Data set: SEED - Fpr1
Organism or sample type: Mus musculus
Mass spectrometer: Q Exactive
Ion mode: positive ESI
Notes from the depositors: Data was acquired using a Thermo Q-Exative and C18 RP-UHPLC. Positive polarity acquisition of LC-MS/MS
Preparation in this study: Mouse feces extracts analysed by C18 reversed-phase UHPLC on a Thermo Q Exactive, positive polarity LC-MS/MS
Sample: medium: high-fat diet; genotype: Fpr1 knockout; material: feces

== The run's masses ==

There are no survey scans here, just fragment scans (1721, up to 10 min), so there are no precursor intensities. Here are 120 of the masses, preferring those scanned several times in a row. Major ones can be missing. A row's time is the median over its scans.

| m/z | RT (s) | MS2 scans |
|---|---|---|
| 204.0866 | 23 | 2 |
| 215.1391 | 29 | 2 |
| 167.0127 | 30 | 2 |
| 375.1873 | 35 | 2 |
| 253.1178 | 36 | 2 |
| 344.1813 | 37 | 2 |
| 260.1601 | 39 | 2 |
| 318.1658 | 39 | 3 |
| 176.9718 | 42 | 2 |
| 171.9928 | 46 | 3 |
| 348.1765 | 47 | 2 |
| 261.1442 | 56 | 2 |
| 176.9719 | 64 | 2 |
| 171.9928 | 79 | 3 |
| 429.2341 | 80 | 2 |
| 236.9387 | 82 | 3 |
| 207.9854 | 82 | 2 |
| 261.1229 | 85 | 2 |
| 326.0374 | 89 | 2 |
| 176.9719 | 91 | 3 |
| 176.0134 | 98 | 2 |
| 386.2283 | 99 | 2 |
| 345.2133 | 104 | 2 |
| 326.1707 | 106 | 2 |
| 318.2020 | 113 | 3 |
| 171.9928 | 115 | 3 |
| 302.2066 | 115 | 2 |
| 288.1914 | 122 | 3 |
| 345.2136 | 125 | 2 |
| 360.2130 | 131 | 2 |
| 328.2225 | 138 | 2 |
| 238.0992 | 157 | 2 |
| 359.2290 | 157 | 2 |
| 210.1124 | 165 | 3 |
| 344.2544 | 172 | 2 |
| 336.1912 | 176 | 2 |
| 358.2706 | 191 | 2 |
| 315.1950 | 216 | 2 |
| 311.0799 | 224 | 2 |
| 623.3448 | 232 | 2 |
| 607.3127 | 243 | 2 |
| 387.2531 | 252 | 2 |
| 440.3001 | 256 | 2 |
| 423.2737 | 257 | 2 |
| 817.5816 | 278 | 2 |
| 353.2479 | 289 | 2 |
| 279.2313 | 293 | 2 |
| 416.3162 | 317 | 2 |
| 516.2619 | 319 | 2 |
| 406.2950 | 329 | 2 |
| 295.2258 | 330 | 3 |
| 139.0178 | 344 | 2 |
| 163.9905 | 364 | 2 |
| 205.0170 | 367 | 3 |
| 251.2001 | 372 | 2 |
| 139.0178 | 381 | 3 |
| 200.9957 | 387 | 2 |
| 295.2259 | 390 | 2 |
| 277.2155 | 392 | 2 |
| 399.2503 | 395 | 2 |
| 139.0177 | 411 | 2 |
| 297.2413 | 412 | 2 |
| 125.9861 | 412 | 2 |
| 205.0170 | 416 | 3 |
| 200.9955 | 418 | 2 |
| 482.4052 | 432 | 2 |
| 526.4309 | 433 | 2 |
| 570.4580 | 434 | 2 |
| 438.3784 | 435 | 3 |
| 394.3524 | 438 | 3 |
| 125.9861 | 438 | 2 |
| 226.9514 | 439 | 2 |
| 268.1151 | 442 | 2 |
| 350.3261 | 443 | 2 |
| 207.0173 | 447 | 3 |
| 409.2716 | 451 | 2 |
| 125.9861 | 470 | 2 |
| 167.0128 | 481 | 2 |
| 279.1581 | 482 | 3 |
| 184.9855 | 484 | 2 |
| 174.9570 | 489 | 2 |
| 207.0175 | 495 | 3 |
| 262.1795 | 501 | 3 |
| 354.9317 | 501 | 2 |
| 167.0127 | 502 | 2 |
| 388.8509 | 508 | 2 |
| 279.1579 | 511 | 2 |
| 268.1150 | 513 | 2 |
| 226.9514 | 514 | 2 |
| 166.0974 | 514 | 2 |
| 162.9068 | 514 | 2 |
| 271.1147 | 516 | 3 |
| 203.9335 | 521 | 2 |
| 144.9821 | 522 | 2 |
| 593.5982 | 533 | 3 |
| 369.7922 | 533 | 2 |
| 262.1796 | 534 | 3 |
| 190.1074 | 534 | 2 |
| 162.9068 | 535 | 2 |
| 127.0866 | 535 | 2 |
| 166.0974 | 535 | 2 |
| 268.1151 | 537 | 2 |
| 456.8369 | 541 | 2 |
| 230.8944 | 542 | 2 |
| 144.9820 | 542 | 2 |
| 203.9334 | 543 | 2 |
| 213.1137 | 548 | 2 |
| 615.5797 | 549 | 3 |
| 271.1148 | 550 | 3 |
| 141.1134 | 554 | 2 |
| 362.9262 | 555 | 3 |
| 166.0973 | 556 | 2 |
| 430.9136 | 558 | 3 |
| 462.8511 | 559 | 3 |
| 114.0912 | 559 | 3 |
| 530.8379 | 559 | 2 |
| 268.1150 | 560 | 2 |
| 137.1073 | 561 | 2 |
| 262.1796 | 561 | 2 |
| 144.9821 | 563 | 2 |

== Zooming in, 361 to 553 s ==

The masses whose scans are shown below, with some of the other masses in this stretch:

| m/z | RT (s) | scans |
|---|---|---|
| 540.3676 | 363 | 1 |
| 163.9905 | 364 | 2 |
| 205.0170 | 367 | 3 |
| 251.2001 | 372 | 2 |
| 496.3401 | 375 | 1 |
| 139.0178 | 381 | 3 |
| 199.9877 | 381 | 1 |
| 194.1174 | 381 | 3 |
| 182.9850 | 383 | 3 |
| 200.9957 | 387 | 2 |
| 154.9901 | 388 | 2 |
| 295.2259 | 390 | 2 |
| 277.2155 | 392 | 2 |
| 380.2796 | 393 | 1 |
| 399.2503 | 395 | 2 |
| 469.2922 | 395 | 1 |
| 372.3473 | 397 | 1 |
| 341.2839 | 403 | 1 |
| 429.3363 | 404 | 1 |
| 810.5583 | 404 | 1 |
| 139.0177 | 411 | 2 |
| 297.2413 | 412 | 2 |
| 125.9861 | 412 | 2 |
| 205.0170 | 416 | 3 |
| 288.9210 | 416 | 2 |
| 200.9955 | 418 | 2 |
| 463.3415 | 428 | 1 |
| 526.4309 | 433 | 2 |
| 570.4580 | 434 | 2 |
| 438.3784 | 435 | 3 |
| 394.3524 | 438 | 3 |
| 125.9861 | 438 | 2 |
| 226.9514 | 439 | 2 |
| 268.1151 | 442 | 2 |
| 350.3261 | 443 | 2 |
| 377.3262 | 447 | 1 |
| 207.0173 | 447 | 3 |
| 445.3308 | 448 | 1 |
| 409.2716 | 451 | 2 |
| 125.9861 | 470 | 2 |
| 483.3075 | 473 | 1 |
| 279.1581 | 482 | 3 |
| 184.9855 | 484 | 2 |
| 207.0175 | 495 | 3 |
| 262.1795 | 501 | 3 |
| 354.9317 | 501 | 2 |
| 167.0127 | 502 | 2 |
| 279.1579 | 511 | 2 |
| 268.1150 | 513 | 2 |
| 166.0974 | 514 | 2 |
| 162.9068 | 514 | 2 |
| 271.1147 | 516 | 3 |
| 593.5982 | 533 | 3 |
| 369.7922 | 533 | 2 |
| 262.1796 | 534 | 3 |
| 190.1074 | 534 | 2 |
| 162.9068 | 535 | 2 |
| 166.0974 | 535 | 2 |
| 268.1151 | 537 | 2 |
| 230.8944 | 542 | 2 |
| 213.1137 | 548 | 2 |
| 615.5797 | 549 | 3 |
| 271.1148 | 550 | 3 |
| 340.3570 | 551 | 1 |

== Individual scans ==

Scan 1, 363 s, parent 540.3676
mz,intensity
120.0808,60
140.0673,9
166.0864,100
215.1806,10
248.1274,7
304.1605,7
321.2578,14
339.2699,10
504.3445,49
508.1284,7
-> [M+H]+ of C33H49NO5: Phenylalanine conjugated chenodeoxycholic acid, CC(CCC(=O)NC(Cc1ccccc1)C(=O)O)C1CCC2C3C(O)CC4CC(O)CCC4(C)C3CCC12C, or an isomer much like it. Estimated probability 0.94. Class: Steroids and steroid derivatives.
Fragment ions:
- 120.0808 C8H10N+
- 166.0864 C9H12NO2+
- 248.1274 C14H18NO3+
- 321.2578 C24H33+

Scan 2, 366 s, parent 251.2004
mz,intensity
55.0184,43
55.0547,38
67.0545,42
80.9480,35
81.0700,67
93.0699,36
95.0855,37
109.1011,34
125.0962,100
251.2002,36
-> Ion formula C16H27O2+; adduct and structure open. Estimated probability 1.00.
Fragment ions:
- 55.0184 C3H3O+ loss of C13H24O
- 55.0547 C4H7+ loss of C12H20O2
- 67.0545 C5H7+ loss of C11H20O2
- 81.0700 C6H9+ loss of C10H18O2
- 93.0699 C7H9+ loss of C9H18O2
- 95.0855 C7H11+ loss of C9H16O2
- 109.1011 C8H13+ loss of C8H14O2
- 125.0962 C8H13O+ loss of C8H14O
- 251.2002 C16H27O2+ precursor

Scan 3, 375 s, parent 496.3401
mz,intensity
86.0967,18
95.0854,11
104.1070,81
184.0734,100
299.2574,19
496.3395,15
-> [M+H]+ of LPC 16:0, C24H50NO7P (rule-based lipid annotation). Branching and the place of the chain on the backbone are not determined.
Fragment ions:
- 86.0967 C5H12N+
- 95.0854 C7H11+
- 104.1070 C5H14NO+
- 184.0734 C5H15NO4P+
- 299.2574 C18H35O3+ loss of C6H16NO4P
- 496.3395 C24H51NO7P+ precursor

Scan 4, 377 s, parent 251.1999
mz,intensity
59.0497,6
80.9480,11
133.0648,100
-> Ion formula probably C16H27O2+. Estimated probability 0.63.
Fragment ions:
- 59.0497 C3H7O+ loss of C13H20O
- 133.0648 C9H9O+
Candidates for C16H26O2 [M+H]+, with the chance of each:
- C=C1CCC(OC)C(C(C)=CCCC(C)C)C1=O 0.11
- Sclareolide, CC1(C)CCCC2(C)C1CCC1(C)OC(=O)CC12 0.03
- something else 0.86

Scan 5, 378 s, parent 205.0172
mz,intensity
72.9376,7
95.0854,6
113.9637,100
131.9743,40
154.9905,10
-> Likely inorganic or metal-containing ion. Estimated probability 0.80.

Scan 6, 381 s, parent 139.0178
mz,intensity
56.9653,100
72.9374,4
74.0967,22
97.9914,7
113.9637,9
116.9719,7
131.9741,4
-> Likely inorganic or metal-containing ion. Estimated probability 0.80.

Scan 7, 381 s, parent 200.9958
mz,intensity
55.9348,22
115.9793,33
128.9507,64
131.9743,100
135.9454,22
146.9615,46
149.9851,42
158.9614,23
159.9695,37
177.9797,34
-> Likely inorganic or metal-containing ion. Estimated probability 0.80.

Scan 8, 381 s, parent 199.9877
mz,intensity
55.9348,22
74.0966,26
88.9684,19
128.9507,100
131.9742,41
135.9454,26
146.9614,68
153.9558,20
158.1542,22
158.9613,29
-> Likely inorganic or metal-containing ion. Estimated probability 0.80.

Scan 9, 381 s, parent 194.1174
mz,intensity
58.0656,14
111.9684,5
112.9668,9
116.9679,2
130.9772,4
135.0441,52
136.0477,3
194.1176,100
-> Ion formula C11H16NO2+; adduct and structure open. This scan alone may not settle the call. Estimated probability 0.97.
Fragment ions:
- 58.0656 C3H8N+ loss of C8H8O2
- 135.0441 C8H7O2+ loss of C3H9N
- 194.1176 C11H16NO2+ precursor
Candidates for C11H16NO2 [M]+, with the chance of each:
- (4-carboxyphenyl)methyl-trimethylazanium, C[N+](C)(C)Cc1ccc(C(=O)O)cc1 0.47
- something else 0.53

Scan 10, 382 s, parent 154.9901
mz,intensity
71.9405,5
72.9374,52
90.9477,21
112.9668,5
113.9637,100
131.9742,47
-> Likely inorganic or metal-containing ion. Estimated probability 0.80.

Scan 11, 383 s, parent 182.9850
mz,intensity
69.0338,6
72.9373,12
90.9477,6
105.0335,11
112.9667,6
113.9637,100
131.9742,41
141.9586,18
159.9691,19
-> Likely inorganic or metal-containing ion. Estimated probability 0.80.

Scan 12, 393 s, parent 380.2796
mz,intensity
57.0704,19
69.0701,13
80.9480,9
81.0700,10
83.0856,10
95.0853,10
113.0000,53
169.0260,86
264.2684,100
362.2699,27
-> Ion formula C22H38NO4+; adduct and structure open. Estimated probability 0.98.
Fragment ions:
- 57.0704 C4H9+
- 69.0701 C5H9+
- 81.0700 C6H9+
- 83.0856 C6H11+
- 95.0853 C7H11+
- 264.2684 C18H34N+ loss of C4H4O4
- 362.2699 C22H36NO3+ loss of H2O

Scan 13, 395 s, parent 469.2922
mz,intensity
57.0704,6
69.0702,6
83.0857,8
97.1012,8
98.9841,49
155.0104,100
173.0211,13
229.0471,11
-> Lipid LPG O-16:1 (C22H45O8P, [M+H]+); chains and positions are not fixed. Estimated probability 0.93.
Fragment ions:
- 57.0704 C4H9+
- 69.0702 C5H9+
- 83.0857 C6H11+
- 97.1012 C7H13+
- 98.9841 H4O4P+
- 155.0104 C3H8O5P+
- 173.0211 C3H10O6P+
- 229.0471 C6H14O7P+

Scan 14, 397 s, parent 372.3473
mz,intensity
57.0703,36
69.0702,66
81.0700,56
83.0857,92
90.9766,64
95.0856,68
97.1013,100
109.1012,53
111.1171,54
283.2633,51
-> Ion formula C22H46NO3+; adduct and structure open. Estimated probability 0.99.
Fragment ions:
- 57.0703 C4H9+
- 69.0702 C5H9+
- 81.0700 C6H9+
- 83.0857 C6H11+
- 95.0856 C7H11+
- 97.1013 C7H13+
- 109.1012 C8H13+
- 111.1171 C8H15+
- 283.2633 C18H35O2+ loss of C4H11NO

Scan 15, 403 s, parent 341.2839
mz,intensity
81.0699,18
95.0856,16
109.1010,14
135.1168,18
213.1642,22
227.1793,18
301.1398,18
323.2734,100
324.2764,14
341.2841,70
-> Ion formula C24H37O+; adduct and structure open. Estimated probability 1.00. Class: Steroids and steroid derivatives.
Fragment ions:
- 81.0699 C6H9+
- 95.0856 C7H11+
- 109.1010 C8H13+
- 135.1168 C10H15+
- 213.1642 C16H21+ loss of C8H16O
- 227.1793 C17H23+ loss of C7H14O
- 323.2734 C24H35+ loss of H2O
- 341.2841 C24H37O+ precursor
Candidates, with the chance of each:
- CC(CCC=O)C1CCC2C3CCC4CC(O)CCC4(C)C3=CCC12C as [M+H-H2O]+ 0.04
- CC(=O)CCCC1CCC2C3CC=C4CC(O)CCC4(C)C3CCC12C as [M+H-H2O]+ 0.03
- Lithocholic acid, CC(CCC(=O)O)C1CCC2C3CCC4CC(O)CCC4(C)C3CCC12C as [M+H-2H2O]+ 0.03
- something else 0.90

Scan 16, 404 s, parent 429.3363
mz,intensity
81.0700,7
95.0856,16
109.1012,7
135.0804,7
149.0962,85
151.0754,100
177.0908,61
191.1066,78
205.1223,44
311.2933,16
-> Ion formula C28H45O3+; adduct and structure open. Estimated probability 0.97. Class: Prenol lipids.
Fragment ions:
- 81.0700 C6H9+
- 95.0856 C7H11+
- 109.1012 C8H13+
- 135.0804 C9H11O+
- 149.0962 C10H13O+
- 151.0754 C9H11O2+
- 177.0908 C11H13O2+
- 191.1066 C12H15O2+
- 205.1223 C13H17O2+
- 311.2933 C20H39O2+ loss of C8H6O
Candidates for C28H44O3 [M+H]+, with the chance of each:
- CC(C)=CCCC(C)=CCCC(C)=CCCC(C)(O)CCc1c(C)c(O)cc(C)c1O 0.06
- CC(C)=CCCC(C)=CCCC(C)=CCCC(C)(O)CCc1cc(O)c(C)c(C)c1O 0.05
- CC(=CCCC1(C)CCc2cc(O)c(C)c(C)c2O1)CCC=C(C)CCCC(C)CO (in silico) 0.03
- something else 0.86

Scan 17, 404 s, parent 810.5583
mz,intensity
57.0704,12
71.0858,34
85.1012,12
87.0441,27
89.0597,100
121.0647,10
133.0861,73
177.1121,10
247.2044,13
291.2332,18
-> C41H80NO14+; most likely C41H76O14 as [M+NH4]+. No structure assigned. Estimated probability 0.92.
Fragment ions:
- 57.0704 C4H9+
- 71.0858 C5H11+
- 85.1012 C6H13+
- 87.0441 C4H7O2+
- 89.0597 C4H9O2+
- 121.0647 C8H9O+
- 133.0861 C6H13O3+
- 177.1121 C8H17O4+
Candidates for C41H76O14 [M+NH4]+, with the chance of each:
- CCCCCCCCCc1ccc(OCCOCCOCCOCCOCCOCCOCCOCCOCCOCCOCCOCCOCCO)cc1 0.46
- CCCCCCC(C)(C)c1ccc(OCCOCCOCCOCCOCCOCCOCCOCCOCCOCCOCCOCCOCCO)cc1 0.07
- CCC(C)CCC(CC)c1ccc(OCCOCCOCCOCCOCCOCCOCCOCCOCCOCCOCCOCCOCCO)cc1 0.05
- CCCCCC(C)(CC)c1ccc(OCCOCCOCCOCCOCCOCCOCCOCCOCCOCCOCCOCCOCCO)cc1 0.04
- something else 0.38

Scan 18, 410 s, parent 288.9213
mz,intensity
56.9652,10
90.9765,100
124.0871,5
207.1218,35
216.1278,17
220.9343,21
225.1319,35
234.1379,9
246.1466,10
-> Likely inorganic or metal-containing ion. This scan alone may not settle the call. Estimated probability 0.78.

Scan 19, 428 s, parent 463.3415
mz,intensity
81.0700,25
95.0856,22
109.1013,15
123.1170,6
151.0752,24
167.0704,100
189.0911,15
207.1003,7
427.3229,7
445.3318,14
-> Ion formula C28H47O5+; adduct and structure open. Estimated probability 0.98.
Fragment ions:
- 81.0700 C6H9+
- 95.0856 C7H11+
- 109.1013 C8H13+
- 123.1170 C9H15+
- 151.0752 C9H11O2+
- 167.0704 C9H11O3+
- 189.0911 C12H13O2+
- 445.3318 C28H45O4+ loss of H2O

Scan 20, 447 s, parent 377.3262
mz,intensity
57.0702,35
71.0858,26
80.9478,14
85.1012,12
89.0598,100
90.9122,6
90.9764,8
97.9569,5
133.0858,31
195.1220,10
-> Ion formula C21H45O5+; adduct and structure open. Estimated probability 1.00. Class: Organooxygen compounds.
Fragment ions:
- 57.0702 C4H9+
- 71.0858 C5H11+
- 85.1012 C6H13+
- 195.1220 C8H19O5+ loss of C13H26

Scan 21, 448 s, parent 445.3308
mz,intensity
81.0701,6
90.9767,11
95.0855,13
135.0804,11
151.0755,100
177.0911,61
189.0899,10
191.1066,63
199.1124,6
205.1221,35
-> Ion formula C28H45O4+; adduct and structure open. Estimated probability 1.00. Class: Prenol lipids.
Fragment ions:
- 81.0701 C6H9+
- 95.0855 C7H11+
- 135.0804 C9H11O+
- 151.0755 C9H11O2+
- 177.0911 C11H13O2+
- 191.1066 C12H15O2+
- 199.1124 C14H15O+
- 205.1221 C13H17O2+

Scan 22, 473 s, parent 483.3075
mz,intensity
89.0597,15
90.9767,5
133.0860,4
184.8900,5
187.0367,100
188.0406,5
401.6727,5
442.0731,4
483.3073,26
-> Ion formula C28H44NaO5+; adduct and structure open. This ion alone may not settle the call. Estimated probability 0.96.
Fragment ions:
- 187.0367 C9H8NaO3+
- 483.3073 C28H44NaO5+ precursor

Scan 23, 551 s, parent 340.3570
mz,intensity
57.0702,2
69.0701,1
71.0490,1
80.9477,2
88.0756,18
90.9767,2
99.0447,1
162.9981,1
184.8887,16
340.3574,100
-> C22H46NO+; most likely C22H45NO as [M+H]+. No structure assigned. Estimated probability 0.95.
Fragment ions:
- 57.0702 C4H9+
- 69.0701 C5H9+
- 71.0490 C4H7O+
- 88.0756 C4H10NO+
- 340.3574 C22H46NO+ precursor
Candidates for C22H45NO [M+H]+, with the chance of each:
- N-octadecylbutanamide, CCCCCCCCCCCCCCCCCCNC(=O)CCC 0.19
- 2-methyl-N-octadecylpropanamide, CCCCCCCCCCCCCCCCCCNC(=O)C(C)C 0.05
- Docosanamide, CCCCCCCCCCCCCCCCCCCCCC(N)=O 0.05
- something else 0.71

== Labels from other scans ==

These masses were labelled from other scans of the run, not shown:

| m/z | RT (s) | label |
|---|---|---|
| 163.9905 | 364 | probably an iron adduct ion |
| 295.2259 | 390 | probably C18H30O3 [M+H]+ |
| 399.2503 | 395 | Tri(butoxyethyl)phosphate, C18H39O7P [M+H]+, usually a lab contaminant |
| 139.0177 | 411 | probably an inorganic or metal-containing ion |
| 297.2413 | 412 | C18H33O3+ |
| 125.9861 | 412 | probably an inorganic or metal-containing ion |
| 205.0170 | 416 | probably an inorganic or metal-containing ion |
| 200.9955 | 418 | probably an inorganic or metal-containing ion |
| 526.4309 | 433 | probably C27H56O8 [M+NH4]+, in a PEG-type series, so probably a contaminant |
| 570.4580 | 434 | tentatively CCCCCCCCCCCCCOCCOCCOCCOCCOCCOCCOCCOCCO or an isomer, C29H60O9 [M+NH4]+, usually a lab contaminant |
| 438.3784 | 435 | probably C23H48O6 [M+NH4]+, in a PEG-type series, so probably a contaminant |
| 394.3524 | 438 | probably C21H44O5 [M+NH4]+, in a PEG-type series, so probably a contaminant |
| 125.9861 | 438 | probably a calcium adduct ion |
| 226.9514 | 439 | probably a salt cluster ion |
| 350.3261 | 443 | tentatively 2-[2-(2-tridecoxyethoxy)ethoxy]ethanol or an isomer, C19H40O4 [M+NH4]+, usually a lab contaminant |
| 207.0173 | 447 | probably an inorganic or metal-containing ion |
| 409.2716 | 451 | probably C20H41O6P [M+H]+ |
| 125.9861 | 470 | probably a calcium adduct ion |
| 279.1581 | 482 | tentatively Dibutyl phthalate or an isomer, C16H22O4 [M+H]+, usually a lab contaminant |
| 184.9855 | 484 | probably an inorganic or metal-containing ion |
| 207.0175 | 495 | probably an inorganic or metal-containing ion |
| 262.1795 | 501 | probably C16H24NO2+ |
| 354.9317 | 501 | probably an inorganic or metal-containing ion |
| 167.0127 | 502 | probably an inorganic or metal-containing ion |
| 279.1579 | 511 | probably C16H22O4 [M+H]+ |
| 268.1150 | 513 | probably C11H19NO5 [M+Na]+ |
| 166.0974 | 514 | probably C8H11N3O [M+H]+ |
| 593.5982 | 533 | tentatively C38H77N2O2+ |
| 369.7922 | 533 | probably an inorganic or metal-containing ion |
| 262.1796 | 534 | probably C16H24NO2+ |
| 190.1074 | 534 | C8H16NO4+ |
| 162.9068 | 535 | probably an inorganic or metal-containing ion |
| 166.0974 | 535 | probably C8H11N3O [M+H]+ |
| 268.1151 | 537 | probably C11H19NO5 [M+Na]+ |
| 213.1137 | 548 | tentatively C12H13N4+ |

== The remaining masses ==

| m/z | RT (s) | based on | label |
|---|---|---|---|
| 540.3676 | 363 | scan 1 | Phenylalanine conjugated chenodeoxycholic acid or an isomer, C33H49NO5 [M+H]+ |
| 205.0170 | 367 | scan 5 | probably an inorganic or metal-containing ion |
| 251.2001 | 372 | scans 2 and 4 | C16H27O2+ |
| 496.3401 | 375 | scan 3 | LPC 16:0, C24H50NO7P [M+H]+ |
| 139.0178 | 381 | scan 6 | probably an inorganic or metal-containing ion |
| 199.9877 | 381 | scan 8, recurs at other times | probably an inorganic or metal-containing ion (perhaps background, or a peak's tail) |
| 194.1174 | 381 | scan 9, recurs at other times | probably C11H16NO2+ (perhaps background, or a peak's tail) |
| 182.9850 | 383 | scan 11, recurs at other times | probably an inorganic or metal-containing ion (perhaps background, or a peak's tail) |
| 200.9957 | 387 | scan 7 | probably an inorganic or metal-containing ion |
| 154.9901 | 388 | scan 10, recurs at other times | probably an inorganic or metal-containing ion (perhaps background, or a peak's tail) |
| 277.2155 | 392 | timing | probably [M+H-H2O]+ of the molecule that gives 295.2259 (C18H30O3) |
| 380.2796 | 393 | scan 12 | C22H38NO4+ |
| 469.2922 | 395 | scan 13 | LPG O-16:1, C22H45O8P [M+H]+ |
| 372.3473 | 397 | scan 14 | C22H46NO3+ |
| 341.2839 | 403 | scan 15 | C24H37O+ |
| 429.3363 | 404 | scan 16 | C28H45O3+ |
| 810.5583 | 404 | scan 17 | probably C41H76O14 [M+NH4]+ |
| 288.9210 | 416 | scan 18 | probably an inorganic or metal-containing ion |
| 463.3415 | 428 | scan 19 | C28H47O5+ |
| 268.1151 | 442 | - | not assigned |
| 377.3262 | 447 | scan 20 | C21H45O5+ |
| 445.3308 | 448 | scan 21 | C28H45O4+ |
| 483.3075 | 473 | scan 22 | probably C28H44NaO5+ |
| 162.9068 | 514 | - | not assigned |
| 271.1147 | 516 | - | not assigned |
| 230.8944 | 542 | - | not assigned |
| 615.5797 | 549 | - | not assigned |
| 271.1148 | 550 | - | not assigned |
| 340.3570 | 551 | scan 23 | probably C22H45NO [M+H]+ |

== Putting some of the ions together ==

- At 390 s, 2 masses probably come from one molecule, C18H30O3: 295.2259 [M+H]+ and 277.2155 [M+H-H2O]+.